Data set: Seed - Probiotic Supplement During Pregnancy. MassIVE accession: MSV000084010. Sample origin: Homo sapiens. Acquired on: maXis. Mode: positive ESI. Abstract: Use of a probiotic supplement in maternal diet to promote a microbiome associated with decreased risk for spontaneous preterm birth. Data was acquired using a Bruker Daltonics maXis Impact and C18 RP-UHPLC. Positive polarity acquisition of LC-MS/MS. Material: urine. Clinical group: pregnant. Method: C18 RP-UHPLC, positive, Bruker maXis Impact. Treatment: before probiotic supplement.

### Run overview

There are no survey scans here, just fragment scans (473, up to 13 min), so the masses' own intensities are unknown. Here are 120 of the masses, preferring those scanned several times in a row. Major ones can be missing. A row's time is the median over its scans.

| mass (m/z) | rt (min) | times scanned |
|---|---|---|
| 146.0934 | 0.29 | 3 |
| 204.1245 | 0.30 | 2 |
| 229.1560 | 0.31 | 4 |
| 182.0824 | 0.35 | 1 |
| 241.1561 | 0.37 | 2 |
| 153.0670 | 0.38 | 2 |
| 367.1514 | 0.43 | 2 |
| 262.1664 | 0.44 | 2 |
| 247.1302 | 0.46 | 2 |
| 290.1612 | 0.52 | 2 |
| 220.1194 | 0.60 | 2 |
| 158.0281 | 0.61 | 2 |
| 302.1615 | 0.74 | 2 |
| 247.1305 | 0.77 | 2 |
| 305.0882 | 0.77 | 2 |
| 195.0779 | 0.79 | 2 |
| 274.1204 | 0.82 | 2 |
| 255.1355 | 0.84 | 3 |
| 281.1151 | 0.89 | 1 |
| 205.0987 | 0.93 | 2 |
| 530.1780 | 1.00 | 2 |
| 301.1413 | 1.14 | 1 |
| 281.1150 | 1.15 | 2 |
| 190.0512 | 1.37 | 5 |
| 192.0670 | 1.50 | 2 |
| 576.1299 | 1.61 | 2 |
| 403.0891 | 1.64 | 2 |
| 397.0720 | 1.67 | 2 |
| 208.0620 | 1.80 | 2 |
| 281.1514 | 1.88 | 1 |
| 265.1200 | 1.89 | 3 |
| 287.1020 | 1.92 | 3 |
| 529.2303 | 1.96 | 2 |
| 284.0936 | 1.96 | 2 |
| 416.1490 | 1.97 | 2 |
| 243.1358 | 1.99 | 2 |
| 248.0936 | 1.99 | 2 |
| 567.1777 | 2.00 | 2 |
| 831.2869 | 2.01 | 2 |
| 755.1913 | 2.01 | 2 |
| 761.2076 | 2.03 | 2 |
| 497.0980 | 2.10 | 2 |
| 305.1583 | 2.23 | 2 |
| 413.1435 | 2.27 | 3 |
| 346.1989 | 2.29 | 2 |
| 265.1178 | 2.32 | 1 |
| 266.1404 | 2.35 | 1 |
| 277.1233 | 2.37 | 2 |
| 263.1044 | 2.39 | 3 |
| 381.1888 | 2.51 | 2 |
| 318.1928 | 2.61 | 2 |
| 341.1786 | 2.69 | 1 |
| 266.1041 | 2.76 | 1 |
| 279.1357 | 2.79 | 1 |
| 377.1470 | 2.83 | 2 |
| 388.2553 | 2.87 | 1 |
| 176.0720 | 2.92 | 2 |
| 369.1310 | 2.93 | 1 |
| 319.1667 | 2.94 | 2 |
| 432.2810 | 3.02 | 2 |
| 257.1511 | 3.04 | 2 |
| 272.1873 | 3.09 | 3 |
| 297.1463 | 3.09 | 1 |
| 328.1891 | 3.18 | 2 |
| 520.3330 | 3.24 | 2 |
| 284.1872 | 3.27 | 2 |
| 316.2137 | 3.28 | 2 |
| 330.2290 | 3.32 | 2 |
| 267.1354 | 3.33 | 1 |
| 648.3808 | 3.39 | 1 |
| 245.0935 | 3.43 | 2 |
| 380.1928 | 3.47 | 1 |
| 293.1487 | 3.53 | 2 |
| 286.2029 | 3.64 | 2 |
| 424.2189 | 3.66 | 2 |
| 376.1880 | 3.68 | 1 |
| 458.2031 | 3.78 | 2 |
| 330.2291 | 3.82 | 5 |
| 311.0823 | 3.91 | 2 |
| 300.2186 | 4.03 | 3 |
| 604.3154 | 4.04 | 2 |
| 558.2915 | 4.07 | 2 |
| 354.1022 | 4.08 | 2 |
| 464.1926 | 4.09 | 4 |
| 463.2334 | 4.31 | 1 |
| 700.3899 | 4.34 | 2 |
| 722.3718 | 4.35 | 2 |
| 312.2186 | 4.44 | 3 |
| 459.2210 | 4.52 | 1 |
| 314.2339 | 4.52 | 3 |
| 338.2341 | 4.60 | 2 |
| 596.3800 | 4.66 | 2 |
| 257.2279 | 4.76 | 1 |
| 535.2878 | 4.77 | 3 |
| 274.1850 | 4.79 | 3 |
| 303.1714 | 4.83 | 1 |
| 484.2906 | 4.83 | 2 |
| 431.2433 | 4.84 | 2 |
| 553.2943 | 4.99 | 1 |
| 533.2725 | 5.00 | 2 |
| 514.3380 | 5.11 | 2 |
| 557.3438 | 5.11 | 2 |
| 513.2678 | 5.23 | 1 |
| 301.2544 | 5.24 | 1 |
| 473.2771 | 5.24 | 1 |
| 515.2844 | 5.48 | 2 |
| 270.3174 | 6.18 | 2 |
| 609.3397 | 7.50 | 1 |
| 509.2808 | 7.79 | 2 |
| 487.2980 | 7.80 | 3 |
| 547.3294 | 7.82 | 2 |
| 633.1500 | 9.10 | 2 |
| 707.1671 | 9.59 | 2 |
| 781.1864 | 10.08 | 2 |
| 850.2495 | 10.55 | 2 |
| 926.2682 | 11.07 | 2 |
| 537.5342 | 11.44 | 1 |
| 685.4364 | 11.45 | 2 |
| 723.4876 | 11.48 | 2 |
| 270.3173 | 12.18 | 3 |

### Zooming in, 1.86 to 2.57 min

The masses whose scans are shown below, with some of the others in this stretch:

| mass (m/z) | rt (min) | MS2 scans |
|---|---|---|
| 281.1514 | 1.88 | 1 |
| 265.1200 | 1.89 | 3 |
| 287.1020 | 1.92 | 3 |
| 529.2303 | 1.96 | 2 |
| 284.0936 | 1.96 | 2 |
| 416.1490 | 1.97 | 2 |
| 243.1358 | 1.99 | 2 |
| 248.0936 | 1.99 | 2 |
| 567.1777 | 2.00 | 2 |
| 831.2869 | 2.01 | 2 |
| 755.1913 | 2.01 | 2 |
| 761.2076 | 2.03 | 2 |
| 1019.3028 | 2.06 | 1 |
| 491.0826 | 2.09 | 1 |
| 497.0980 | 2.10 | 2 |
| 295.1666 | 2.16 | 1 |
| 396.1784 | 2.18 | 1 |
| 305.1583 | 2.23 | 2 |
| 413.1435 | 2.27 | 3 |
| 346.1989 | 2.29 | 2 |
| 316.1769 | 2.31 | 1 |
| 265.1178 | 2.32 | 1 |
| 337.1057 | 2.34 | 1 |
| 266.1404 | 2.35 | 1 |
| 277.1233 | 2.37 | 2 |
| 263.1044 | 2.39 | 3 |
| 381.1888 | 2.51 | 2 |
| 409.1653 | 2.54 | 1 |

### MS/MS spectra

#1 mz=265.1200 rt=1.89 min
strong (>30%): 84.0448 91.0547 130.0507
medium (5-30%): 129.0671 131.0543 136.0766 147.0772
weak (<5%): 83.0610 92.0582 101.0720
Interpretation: Putatively Phenylacetylglutamine (C13H16N2O4, [M+H]+): c1ccccc1CC(=O)NC(CCC(N)=O)C(=O)O. Class: Organic acids and derivatives / Carboxylic acids and derivatives.
Fragment ions: 83.0610 C4H7N2+; 84.0448 C4H6NO+; 91.0547 C7H7+ benzyl/tropylium; 101.0720 C4H9N2O+; 129.0671 C5H9N2O2+; 130.0507 C5H8NO3+ (piece *C(CCC(N)=O)C(=O)O); 136.0766 C8H10NO+ (piece *NC(=O)Cc1ccccc1); 147.0772 C5H11N2O3+ (piece *NC(CCC(N)=O)C(=O)O)

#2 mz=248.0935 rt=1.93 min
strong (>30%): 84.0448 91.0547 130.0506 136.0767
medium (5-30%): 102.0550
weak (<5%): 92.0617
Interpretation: Tentatively N-Phenylacetylglutamic acid, O=C(O)CCC(NC(=O)Cc1ccccc1)C(=O)O or a related isomer (C13H15NO5, [M+H-H2O]+). Likely class: Carboxylic acids and derivatives.
Candidates for C13H15NO5 [M+H-H2O]+, with the chance of each: 0.44 N-Phenylacetylglutamic acid, O=C(O)CCC(NC(=O)Cc1ccccc1)C(=O)O; 0.56 not listed
Fragment ions: 84.0448 C4H6NO+; 91.0547 C7H7+; 102.0550 C4H8NO2+; 130.0506 C5H8NO3+; 136.0767 C8H10NO+

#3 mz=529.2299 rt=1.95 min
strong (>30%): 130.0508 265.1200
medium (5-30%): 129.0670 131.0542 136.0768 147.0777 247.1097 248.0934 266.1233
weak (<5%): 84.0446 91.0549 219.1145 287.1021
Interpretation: Appears at about the same time as scan 1, and together they fit one molecule, C13H16N2O4, as [M+H]+ there and [2M+H]+ here. The ion is then C26H33N4O8+.
Fragment ions: 129.0670 C5H9N2O2+; 130.0508 C5H8NO3+; 136.0768 C8H10NO+; 147.0777 C5H11N2O3+; 247.1097 C13H15N2O3+; 248.0934 C13H14NO4+; 265.1200 C13H17N2O4+

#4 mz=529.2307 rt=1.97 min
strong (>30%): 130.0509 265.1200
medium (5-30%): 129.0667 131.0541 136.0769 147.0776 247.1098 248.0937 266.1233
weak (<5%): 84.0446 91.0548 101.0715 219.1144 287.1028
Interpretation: Elutes with scan 1, and together they fit one molecule, C13H16N2O4, as [M+H]+ there and [2M+H]+ here. So this ion is probably C26H33N4O8+.
Fragment ions: 84.0446 C4H6NO+; 91.0548 C7H7+; 129.0667 C5H9N2O2+; 130.0509 C5H8NO3+; 136.0769 C8H10NO+; 147.0776 C5H11N2O3+; 247.1098 C13H15N2O3+; 248.0937 C13H14NO4+; 265.1200 C13H17N2O4+

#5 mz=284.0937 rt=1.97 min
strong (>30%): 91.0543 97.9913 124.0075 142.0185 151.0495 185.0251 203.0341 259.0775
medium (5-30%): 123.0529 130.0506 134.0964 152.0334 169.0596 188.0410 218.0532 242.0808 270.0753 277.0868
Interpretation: Small ions: 130.0506 C5H8NO3+, 91.0543 C7H7+. Possible markers: 91.0543 (benzyl or tropylium).

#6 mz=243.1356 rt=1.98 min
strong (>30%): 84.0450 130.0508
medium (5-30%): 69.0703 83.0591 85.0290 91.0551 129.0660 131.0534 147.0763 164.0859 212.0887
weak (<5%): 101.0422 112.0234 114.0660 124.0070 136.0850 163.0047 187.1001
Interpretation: Ion C11H19N2O4+, likely [M+H]+ of C11H18N2O4; structure open. Likely class: Carboxylic acids and derivatives.
Candidates for C11H18N2O4 [M+H]+, with the chance of each: 0.19 5-amino-2-(hex-2-enoylamino)-5-oxopentanoic acid, CCCC=CC(=O)NC(CCC(N)=O)C(=O)O (in silico); 0.81 not listed
Fragment ions: 69.0703 C5H9+; 84.0450 C4H6NO+; 85.0290 C4H5O2+; 91.0551 C7H7+; 129.0660 C5H9N2O2+; 130.0508 C5H8NO3+; 147.0763 C5H11N2O3+ (loss of C6H8O)

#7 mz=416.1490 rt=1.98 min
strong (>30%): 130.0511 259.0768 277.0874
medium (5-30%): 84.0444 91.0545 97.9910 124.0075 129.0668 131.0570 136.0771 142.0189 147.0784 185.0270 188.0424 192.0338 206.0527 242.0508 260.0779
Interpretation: Small ions: 136.0771 C8H10NO+, 130.0511 C5H8NO3+, 91.0545 C7H7+, 84.0444 C4H6NO+. Possible markers: 136.0771 (tyrosine immonium), 91.0545 (benzyl or tropylium).

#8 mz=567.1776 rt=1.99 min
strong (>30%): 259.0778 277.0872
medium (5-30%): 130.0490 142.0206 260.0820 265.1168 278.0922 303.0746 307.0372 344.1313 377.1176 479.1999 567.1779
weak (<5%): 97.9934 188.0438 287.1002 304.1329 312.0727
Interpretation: Ranked ion formulas (unconfirmed): C30H28N2NaO8+, score 0.09.

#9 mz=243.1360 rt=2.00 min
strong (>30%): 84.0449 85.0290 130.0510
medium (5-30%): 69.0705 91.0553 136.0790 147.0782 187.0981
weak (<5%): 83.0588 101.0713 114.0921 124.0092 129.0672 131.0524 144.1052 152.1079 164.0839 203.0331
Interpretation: Composition C11H19N2O4+; not identified further.
Candidates for C11H18N2O4 [M+H]+, with the chance of each: 0.11 5-amino-2-(hex-2-enoylamino)-5-oxopentanoic acid, CCCC=CC(=O)NC(CCC(N)=O)C(=O)O (in silico); 0.89 not listed
Fragment ions: 69.0705 C5H9+; 84.0449 C4H6NO+; 85.0290 C4H5O2+; 91.0553 C7H7+; 114.0921 C6H12NO+; 129.0672 C5H9N2O2+; 130.0510 C5H8NO3+; 147.0782 C5H11N2O3+ (loss of C6H8O); 187.0981 C9H15O4+ (loss of C2H4N2)

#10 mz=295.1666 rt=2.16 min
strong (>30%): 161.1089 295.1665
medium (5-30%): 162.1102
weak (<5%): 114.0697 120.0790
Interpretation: Best ion formula, uncertain: C15H23N2O4+.
Fragment ions: 161.1089 C10H13N2+; 295.1665 precursor

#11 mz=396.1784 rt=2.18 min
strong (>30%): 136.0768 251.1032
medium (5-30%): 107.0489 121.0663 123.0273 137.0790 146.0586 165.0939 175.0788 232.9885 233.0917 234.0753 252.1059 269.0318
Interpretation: Tentatively Asp-Tyr-Val, CC(C)C(NC(=O)C(Cc1ccc(O)cc1)NC(=O)C(N)CC(=O)O)C(=O)O or a related isomer (C18H25N3O7, [M+H]+).
Fragment ions: 107.0489 C7H7O+; 121.0663 C8H9O+; 136.0768 C8H10NO+; 251.1032 C12H15N2O4+

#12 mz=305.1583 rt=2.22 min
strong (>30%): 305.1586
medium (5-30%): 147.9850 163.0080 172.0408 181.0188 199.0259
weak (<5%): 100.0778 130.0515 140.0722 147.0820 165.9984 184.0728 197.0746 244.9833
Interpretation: Best ion formula, uncertain: C12H26NaO7+. Another ion of the same compound would help confirm this.

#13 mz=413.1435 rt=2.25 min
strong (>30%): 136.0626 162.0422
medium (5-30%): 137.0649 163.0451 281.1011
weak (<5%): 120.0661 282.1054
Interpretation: Level 2: N6-Threonylcarbamoyladenosine | C15H20N6O8 | [M+H]+ | CC(O)C(NC(=O)Nc1ncnc2c1ncn2C1OC(CO)C(O)C1O)C(=O)O. (Purine nucleosides).
Fragment ions: 120.0661 C4H10NO3+ (piece *NC(C(=O)O)C(C)O); 136.0626 C5H6N5+ protonated adenine; 162.0422 C6H4N5O+; 281.1011 C10H13N6O4+ (piece *n1cnc2c(NC(=O)NC(C(=O)O)C(C)O)ncnc21)

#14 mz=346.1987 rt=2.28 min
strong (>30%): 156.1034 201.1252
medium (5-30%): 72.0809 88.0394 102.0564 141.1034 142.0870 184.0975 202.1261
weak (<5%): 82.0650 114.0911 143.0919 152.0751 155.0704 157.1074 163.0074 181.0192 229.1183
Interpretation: Ion C15H28N3O6+, likely [M+H]+ of C15H27N3O6; structure open. Likely class: Polypeptides.
Candidates for C15H27N3O6 [M+H]+, with the chance of each: 0.07 COC(=O)CC(N)C(=O)NC(C(=O)NC(C(=O)O)C(C)C)C(C)C (in silico); 0.03 Asp-Leu-Val, CC(C)CC(NC(=O)C(N)CC(=O)O)C(=O)NC(C(=O)O)C(C)C; 0.90 not listed
Fragment ions: 72.0809 C4H10N+; 88.0394 C3H6NO2+; 102.0564 C4H8NO2+; 141.1034 C7H13N2O+; 142.0870 C7H12NO2+; 156.1034 C8H14NO2+; 184.0975 C9H14NO3+; 201.1252 C9H17N2O3+

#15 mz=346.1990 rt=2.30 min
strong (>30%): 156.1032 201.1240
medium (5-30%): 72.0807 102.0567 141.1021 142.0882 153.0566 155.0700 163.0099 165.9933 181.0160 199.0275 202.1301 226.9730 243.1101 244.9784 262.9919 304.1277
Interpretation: Ion C15H28N3O6+, likely [M+H]+ of C15H27N3O6; structure open. Likely class: Polypeptides.
Candidates for C15H27N3O6 [M+H]+, with the chance of each: 0.07 COC(=O)CC(N)C(=O)NC(C(=O)NC(C(=O)O)C(C)C)C(C)C (in silico); 0.03 Asp-Leu-Val, CC(C)CC(NC(=O)C(N)CC(=O)O)C(=O)NC(C(=O)O)C(C)C; 0.90 not listed
Fragment ions: 72.0807 C4H10N+; 141.1021 C7H13N2O+; 142.0882 C7H12NO2+; 153.0566 C8H9O3+; 156.1032 C8H14NO2+; 201.1240 C9H17N2O3+

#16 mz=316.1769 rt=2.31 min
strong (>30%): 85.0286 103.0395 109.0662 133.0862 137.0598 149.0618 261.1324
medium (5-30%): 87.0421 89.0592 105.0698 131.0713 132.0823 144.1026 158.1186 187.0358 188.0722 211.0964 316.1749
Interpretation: CAR 8:2;O2, C15H25NO6, [M+H]+; acylcarnitine by its class-specific fragments.
Fragment ions: 85.0286 C4H5O2+; 89.0592 C4H9O2+; 103.0395 C4H7O3+; 105.0698 C8H9+; 109.0662 C7H9O+; 131.0713 C6H11O3+; 132.0823 C9H10N+; 133.0862 C6H13O3+; 137.0598 C8H9O2+; 144.1026 C7H14NO2+; 158.1186 C8H16NO2+; 211.0964 C11H15O4+; 316.1749 precursor

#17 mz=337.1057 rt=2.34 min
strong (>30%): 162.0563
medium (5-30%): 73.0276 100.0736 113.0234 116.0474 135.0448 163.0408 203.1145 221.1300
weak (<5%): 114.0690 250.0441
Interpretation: Best ion formula, uncertain: C18H18NaO5+. Another ion of the same compound would help confirm this. Much of the strong signal is not assigned to this ion.

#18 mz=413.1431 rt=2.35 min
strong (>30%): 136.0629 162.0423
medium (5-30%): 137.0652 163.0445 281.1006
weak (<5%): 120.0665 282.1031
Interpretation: Putatively N6-Threonylcarbamoyladenosine (C15H20N6O8, [M+H]+): CC(O)C(NC(=O)Nc1ncnc2c1ncn2C1OC(CO)C(O)C1O)C(=O)O. Class: Purine nucleosides.
Fragment ions: 120.0665 C4H10NO3+ (piece *NC(C(=O)O)C(C)O); 136.0629 C5H6N5+ protonated adenine; 162.0423 C6H4N5O+; 281.1006 C10H13N6O4+ (piece *n1cnc2c(NC(=O)NC(C(=O)O)C(C)O)ncnc21)

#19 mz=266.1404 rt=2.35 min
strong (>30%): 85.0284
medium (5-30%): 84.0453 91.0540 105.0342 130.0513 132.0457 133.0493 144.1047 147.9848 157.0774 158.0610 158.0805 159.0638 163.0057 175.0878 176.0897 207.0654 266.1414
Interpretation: Composition C14H20NO4+; not identified further. Likely class: Benzene and substituted derivatives.
Fragment ions: 84.0453 C4H6NO+; 85.0284 C4H5O2+; 91.0540 C7H7+; 105.0342 C7H5O+; 130.0513 C5H8NO3+; 132.0457 C8H6NO+; 133.0493 C5H9O4+; 207.0654 C11H11O4+ (loss of C3H9N); 266.1414 precursor

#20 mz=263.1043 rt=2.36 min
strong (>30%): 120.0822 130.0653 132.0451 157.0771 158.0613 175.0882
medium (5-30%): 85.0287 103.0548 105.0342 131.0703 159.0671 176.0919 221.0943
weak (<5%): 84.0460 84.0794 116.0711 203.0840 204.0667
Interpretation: Ion C13H15N2O4+, likely [M+H]+ of C13H14N2O4; structure open.
Fragment ions: 84.0460 C4H6NO+; 85.0287 C4H5O2+; 103.0548 C8H7+; 105.0342 C7H5O+; 116.0711 C5H10NO2+; 120.0822 C8H10N+; 130.0653 C9H8N+; 132.0451 C8H6NO+; 157.0771 C10H9N2+; 158.0613 C10H8NO+; 175.0882 C10H11N2O+ (loss of C3H4O3); 203.0840 C11H11N2O2+ (loss of C2H4O2); 221.0943 C11H13N2O3+ (loss of C2H2O)

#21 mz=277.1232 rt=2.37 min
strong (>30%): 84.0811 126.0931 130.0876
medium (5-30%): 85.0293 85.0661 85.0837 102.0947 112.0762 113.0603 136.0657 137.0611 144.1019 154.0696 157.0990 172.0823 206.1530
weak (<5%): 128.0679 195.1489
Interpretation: Ion C11H21N2O4S+, likely [M+H]+ of C11H20N2O4S; structure open. Likely class: Carboxylic acids and derivatives.
Candidates for C11H20N2O4S [M+H]+, with the chance of each: 0.14 CC(=O)NC(CCCCNC(=O)CCS)C(=O)O (in silico); 0.86 not listed
Fragment ions: 84.0811 C5H10N+; 85.0293 C4H5O2+; 85.0661 C5H9O+; 112.0762 C6H10NO+; 113.0603 C6H9O2+; 126.0931 C7H12NO+; 130.0876 C6H12NO2+; 137.0611 C8H9O2+; 144.1019 C7H14NO2+; 154.0696 C8H12NS+; 157.0990 C7H13N2O2+

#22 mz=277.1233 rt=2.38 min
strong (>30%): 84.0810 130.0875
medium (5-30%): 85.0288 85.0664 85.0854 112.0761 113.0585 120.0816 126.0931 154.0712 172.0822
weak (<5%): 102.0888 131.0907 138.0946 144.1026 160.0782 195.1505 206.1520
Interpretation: Ion C11H21N2O4S+, likely [M+H]+ of C11H20N2O4S; structure open. Likely class: Carboxylic acids and derivatives.
Candidates for C11H20N2O4S [M+H]+, with the chance of each: 0.14 CC(=O)NC(CCCCNC(=O)CCS)C(=O)O (in silico); 0.86 not listed
Fragment ions: 84.0810 C5H10N+; 85.0288 C4H5O2+; 112.0761 C6H10NO+; 120.0816 C8H10N+; 126.0931 C7H12NO+; 130.0875 C6H12NO2+

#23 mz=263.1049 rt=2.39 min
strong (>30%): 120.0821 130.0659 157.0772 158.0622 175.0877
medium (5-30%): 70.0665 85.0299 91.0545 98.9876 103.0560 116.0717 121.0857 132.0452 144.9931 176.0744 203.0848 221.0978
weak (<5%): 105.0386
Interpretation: Ion C13H15N2O4+, likely [M+H]+ of C13H14N2O4; structure open.
Fragment ions: 70.0665 C4H8N+; 85.0299 C4H5O2+; 91.0545 C7H7+; 116.0717 C5H10NO2+; 120.0821 C8H10N+; 130.0659 C9H8N+; 132.0452 C8H6NO+; 157.0772 C10H9N2+; 175.0877 C10H11N2O+ (loss of C3H4O3)

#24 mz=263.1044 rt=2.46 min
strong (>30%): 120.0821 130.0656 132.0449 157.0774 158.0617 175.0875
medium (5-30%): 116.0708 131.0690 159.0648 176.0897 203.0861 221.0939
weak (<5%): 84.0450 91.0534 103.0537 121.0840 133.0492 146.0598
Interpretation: Ion C13H15N2O4+, likely [M+H]+ of C13H14N2O4; structure open.
Fragment ions: 116.0708 C5H10NO2+; 120.0821 C8H10N+; 130.0656 C9H8N+; 132.0449 C8H6NO+; 157.0774 C10H9N2+; 158.0617 C10H8NO+; 175.0875 C10H11N2O+ (loss of C3H4O3); 221.0939 C11H13N2O3+ (loss of C2H2O)

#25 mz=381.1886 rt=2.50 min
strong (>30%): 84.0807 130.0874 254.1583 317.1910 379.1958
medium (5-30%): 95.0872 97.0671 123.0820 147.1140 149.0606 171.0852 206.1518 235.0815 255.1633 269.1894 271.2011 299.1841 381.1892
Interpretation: Small ions: 130.0874 C6H12NO2+, 123.0820 C8H11O+, 95.0872 C7H11+, 84.0807 C5H10N+. Possible markers: 84.0807 (lysine or pipecolate immonium).

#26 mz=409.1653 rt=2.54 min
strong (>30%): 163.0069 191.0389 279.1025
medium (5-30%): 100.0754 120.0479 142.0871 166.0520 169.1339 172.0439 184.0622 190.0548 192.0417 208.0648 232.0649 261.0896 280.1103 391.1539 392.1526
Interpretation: Ion C16H29N2O8S+, likely [M+H]+ of C16H28N2O8S; structure open.
Fragment ions: 100.0754 C5H10NO+; 120.0479 C4H10NOS+; 142.0871 C7H12NO2+; 163.0069 C5H7O4S+; 166.0520 C8H8NO3+; 169.1339 C9H17N2O+; 172.0439 C7H10NO2S+; 184.0622 C8H10NO4+; 190.0548 C7H12NO3S+; 191.0389 C7H11O4S+; 208.0648 C7H14NO4S+; 232.0649 C9H14NO4S+; 261.0896 C13H13N2O4+; 279.1025 C10H19N2O5S+; 391.1539 C16H27N2O7S+ (loss of H2O)

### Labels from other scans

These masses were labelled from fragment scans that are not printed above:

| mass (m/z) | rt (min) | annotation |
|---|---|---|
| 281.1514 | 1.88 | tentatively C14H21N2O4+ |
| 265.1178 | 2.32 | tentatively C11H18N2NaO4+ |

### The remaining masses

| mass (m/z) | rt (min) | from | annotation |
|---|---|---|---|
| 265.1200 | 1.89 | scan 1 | putatively Phenylacetylglutamine, C13H16N2O4 [M+H]+ |
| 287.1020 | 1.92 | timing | probably [M+Na]+ of the molecule that gives 265.1200 (putatively Phenylacetylglutamine) |
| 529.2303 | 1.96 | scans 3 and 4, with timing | probably [2M+H]+ of the molecule that gives 265.1200 (putatively Phenylacetylglutamine) |
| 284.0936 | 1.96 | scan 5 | unassigned |
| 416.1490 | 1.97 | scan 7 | unassigned |
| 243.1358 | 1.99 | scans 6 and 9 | probably C11H18N2O4 [M+H]+ |
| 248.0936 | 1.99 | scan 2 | tentatively N-Phenylacetylglutamic acid or an isomer, C13H15NO5 [M+H-H2O]+ |
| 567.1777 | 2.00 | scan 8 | unassigned |
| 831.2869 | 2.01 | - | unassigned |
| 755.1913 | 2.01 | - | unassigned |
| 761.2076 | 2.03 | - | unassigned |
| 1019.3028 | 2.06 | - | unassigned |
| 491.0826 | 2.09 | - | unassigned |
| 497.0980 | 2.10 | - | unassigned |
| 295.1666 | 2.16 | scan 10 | tentatively C15H23N2O4+ |
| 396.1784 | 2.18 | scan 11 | tentatively Asp-Tyr-Val or an isomer, C18H25N3O7 [M+H]+ |
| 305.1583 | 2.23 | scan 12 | tentatively C12H26NaO7+ |
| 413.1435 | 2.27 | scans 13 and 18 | putatively N6-Threonylcarbamoyladenosine, C15H20N6O8 [M+H]+ |
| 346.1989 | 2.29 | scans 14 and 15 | probably C15H27N3O6 [M+H]+ |
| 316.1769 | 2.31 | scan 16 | CAR 8:2;O2, C15H25NO6 [M+H]+ |
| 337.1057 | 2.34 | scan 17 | tentatively C18H18NaO5+ (the spectrum may be mixed) |
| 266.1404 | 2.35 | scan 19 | C14H20NO4+ |
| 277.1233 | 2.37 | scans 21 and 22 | probably C11H20N2O4S [M+H]+ |
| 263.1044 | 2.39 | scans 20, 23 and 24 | probably C13H14N2O4 [M+H]+ |
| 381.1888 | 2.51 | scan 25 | unassigned |
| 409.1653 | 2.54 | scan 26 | probably C16H28N2O8S [M+H]+ |

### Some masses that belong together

- At 1.89 min, 3 masses probably come from one molecule, putatively Phenylacetylglutamine (C13H16N2O4): 265.1200 [M+H]+, 287.1020 [M+Na]+ and 529.2303 [2M+H]+.